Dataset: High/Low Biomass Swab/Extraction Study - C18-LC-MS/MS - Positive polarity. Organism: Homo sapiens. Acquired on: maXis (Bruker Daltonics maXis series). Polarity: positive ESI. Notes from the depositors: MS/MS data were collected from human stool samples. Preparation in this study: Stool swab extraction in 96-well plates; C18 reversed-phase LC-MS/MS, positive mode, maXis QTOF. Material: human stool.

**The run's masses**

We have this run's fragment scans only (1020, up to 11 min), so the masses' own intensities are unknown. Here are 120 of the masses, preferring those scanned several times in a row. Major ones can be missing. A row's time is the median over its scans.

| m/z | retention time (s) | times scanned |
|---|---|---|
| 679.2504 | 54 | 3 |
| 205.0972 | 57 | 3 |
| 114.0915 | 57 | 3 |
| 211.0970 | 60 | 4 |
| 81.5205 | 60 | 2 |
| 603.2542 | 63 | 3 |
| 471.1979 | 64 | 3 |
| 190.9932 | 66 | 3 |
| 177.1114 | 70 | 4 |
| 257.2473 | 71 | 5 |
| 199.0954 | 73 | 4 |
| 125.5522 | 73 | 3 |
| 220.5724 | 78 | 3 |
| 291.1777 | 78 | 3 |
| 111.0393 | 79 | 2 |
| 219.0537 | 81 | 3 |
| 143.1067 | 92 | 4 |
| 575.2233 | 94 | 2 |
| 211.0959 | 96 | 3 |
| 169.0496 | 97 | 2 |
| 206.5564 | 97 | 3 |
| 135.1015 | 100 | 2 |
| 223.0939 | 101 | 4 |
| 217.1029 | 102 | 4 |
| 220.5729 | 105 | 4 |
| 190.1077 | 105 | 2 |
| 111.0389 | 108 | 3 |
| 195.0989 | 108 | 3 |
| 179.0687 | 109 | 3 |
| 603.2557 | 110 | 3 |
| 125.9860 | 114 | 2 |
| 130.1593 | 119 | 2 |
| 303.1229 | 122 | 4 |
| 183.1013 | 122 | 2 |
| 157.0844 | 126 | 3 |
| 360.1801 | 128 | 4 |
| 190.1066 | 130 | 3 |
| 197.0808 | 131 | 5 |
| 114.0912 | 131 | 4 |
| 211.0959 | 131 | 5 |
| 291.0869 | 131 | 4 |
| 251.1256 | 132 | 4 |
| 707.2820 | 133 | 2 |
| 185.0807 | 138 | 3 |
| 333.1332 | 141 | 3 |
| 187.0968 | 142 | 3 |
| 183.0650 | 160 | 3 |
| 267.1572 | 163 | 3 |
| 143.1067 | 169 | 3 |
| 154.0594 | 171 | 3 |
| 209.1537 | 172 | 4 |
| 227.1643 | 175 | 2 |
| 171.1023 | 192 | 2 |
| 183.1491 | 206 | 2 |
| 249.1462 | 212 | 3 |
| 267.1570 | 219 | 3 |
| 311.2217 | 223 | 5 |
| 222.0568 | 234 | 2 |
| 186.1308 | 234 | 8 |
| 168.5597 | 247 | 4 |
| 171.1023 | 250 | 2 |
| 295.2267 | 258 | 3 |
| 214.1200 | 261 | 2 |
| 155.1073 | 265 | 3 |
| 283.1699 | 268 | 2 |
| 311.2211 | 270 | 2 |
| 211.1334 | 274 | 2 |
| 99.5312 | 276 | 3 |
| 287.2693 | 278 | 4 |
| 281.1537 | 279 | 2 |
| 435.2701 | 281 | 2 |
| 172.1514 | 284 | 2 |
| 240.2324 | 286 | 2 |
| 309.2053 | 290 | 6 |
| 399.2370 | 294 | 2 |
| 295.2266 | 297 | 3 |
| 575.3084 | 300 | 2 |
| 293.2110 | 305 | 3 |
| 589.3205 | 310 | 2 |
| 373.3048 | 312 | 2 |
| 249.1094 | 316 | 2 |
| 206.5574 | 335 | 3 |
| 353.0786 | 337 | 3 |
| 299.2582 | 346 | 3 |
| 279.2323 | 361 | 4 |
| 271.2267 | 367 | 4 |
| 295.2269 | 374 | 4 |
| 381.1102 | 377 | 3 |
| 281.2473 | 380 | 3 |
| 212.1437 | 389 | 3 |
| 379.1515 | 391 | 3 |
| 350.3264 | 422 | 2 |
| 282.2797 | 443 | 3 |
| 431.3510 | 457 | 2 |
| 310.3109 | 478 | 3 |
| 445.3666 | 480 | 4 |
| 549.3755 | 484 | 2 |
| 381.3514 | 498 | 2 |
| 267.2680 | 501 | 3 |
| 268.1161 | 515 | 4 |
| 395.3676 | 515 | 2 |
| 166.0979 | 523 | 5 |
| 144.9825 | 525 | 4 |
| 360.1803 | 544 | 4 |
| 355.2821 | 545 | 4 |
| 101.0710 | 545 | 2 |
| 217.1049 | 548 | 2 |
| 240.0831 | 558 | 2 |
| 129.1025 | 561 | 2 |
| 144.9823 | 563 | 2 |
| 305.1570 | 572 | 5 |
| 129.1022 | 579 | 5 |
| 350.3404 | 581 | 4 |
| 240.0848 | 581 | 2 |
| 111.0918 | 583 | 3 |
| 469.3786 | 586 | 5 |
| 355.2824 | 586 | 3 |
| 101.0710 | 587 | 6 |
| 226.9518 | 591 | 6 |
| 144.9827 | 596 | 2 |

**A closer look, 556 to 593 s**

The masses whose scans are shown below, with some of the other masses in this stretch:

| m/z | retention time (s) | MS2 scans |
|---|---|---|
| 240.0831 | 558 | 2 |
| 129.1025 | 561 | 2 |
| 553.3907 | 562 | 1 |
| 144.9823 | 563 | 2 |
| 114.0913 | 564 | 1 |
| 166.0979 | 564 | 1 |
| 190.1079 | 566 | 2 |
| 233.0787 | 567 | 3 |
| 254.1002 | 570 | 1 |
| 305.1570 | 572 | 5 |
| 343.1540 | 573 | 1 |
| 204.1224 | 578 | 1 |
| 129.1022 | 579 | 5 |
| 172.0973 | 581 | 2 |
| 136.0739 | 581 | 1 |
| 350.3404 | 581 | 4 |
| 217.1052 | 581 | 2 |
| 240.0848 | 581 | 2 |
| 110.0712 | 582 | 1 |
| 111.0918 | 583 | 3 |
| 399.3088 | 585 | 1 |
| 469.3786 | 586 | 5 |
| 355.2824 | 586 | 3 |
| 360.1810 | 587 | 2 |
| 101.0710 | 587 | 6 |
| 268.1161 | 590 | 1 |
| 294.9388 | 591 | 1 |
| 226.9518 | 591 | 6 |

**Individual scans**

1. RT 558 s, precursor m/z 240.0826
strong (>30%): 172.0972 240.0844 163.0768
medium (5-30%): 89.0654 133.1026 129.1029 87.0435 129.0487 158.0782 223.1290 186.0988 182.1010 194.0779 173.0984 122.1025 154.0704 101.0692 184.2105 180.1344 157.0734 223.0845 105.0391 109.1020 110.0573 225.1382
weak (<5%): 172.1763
Losses from the precursor: CH2O2 to 194.0779. Low-mass fragments fit 109.1020 C8H13+, 87.0435 C4H7O2+.

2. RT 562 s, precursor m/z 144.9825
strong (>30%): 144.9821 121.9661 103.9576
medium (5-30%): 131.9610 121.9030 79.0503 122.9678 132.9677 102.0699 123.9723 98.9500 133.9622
Reads as inorganic or metal-containing ion.

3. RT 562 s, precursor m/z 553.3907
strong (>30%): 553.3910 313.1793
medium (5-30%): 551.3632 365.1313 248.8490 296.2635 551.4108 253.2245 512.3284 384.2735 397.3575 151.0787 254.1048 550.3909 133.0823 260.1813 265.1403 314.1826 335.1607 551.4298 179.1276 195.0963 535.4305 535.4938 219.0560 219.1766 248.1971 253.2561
Ion formula probably C30H58NaO5S+. This ion alone may not settle the call.

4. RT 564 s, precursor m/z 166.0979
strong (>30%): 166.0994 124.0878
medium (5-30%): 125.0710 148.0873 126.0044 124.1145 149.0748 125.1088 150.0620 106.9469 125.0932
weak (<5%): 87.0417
Losses from the precursor: H2O to 148.0873, C2H2O to 124.0878. Tentative formulas, best first: C8H12N3O+, score 0.91. If right, neutral C8H11N3O, [M+H]+. Assuming C8H12N3O+: fragment formulas: 148.0873 C8H10N3+, 125.0710 C6H9N2O+, 124.0878 C6H10N3+.

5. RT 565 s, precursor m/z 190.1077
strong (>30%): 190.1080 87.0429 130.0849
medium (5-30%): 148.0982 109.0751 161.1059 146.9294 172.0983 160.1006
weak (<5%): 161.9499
Composition C8H16NO4+; not identified further.
Peak assignments: 87.0429 = C4H7O2+ | 130.0849 = C6H12NO2+ | 148.0982 = C6H14NO3+ | 172.0983 = C8H14NO3+ | 190.1080 = C8H16NO4+ precursor

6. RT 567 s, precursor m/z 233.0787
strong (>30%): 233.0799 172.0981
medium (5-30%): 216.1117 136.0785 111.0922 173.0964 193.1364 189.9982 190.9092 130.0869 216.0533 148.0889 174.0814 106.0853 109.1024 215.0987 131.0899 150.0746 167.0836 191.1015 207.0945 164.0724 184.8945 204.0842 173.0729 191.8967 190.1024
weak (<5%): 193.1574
Losses from the precursor: NH3 to 216.0533. Low-mass fragments fit 111.0922 C6H11N2+, 109.1024 C8H13+, 106.0853 C4H12NO2+.

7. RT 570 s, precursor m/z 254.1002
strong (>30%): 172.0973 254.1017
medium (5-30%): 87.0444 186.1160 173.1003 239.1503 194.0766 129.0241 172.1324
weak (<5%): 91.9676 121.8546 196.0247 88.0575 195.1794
[M+Na]+ of C10H17NO5; best candidate, uncertain: 2-[acetyl(2-acetyloxyethyl)amino]ethyl acetate, CC(=O)OCCN(CCOC(C)=O)C(C)=O. Likely class: Carboxylic acids and derivatives. This scan alone may not settle the call.
Peak assignments: 87.0444 = C4H7O2+ | 172.0973 = C8H14NO3+ | 254.1017 = C10H17NNaO5+ precursor
Candidates for C10H17NO5 [M+Na]+, with the chance of each: 0.54 2-[acetyl(2-acetyloxyethyl)amino]ethyl acetate, CC(=O)OCCN(CCOC(C)=O)C(C)=O | 0.46 something else

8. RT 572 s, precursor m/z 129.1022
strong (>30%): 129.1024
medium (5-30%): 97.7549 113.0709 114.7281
Composition C6H13N2O+; not identified further. This scan alone may not settle the call.

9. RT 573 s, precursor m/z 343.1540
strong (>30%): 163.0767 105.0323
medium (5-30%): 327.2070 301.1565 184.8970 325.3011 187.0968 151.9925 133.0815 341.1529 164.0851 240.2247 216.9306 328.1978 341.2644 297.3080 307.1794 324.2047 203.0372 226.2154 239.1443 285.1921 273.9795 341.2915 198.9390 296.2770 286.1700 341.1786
Ion C20H23O5+, likely [M+H]+ of C20H22O5; structure open. Much of the strong signal is not assigned to this ion.

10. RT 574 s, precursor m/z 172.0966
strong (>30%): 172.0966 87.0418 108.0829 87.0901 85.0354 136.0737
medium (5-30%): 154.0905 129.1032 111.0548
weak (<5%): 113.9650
Ion formula probably C8H14NO3+. This scan alone may not settle the call.

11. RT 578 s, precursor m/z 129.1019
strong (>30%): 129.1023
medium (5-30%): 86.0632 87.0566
Composition C6H13N2O+; not identified further. This scan alone may not settle the call.

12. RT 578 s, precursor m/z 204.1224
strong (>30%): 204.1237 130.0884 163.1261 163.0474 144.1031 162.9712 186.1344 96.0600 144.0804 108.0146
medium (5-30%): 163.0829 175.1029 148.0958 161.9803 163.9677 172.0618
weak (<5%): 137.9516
Ion formula probably C9H18NO4+. This scan alone may not settle the call. Much of the strong signal is not assigned to this ion.

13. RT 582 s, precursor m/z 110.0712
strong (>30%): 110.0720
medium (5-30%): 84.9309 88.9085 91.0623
Ion formula probably C5H8N3+. May be an in-source fragment.

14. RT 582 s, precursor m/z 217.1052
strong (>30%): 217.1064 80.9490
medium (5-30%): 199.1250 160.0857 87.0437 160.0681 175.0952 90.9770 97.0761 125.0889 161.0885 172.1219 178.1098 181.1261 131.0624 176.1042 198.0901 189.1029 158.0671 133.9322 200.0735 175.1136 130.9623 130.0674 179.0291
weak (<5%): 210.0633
Losses from the precursor: C2H2O to 175.0952. Low-mass fragments fit 97.0761 C5H9N2+, 87.0437 C4H7O2+.

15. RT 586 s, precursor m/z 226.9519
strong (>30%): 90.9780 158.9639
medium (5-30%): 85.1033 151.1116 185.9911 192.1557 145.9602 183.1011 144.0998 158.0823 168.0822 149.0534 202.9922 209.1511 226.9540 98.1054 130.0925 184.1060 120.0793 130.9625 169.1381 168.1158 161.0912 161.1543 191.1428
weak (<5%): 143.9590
Reads as salt cluster ion. This scan alone may not settle the call.

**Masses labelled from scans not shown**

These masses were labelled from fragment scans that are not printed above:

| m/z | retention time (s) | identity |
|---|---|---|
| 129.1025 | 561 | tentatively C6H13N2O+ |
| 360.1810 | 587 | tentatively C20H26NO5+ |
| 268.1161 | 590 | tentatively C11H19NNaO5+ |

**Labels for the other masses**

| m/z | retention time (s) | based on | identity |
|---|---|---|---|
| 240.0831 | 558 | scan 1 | unlabelled |
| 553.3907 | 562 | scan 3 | tentatively C30H58NaO5S+ |
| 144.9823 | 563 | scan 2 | probably an inorganic or metal-containing ion |
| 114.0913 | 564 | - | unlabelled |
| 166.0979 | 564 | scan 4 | unlabelled |
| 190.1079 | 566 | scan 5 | C8H16NO4+ |
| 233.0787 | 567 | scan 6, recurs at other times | unlabelled (perhaps background, or a peak's tail) |
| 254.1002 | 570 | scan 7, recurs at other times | tentatively 2-[acetyl(2-acetyloxyethyl)amino]ethyl acetate, C10H17NO5 [M+Na]+, usually a lab contaminant (perhaps background, or a peak's tail) |
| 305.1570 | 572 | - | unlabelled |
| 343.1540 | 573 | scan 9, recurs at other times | probably C20H22O5 [M+H]+ (the spectrum may be mixed) (perhaps background, or a peak's tail) |
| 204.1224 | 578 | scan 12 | tentatively C9H18NO4+ (the spectrum may be mixed) |
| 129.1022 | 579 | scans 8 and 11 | probably C6H13N2O+ |
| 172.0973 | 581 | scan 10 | tentatively C8H14NO3+ |
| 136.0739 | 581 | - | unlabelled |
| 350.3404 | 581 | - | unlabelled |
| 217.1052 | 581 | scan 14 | unlabelled |
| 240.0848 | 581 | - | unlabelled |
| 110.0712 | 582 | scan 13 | tentatively C5H8N3+ |
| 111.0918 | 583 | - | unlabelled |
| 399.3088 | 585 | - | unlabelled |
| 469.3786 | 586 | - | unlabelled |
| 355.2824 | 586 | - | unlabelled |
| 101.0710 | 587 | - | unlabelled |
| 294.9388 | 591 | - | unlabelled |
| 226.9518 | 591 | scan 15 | probably a salt cluster ion |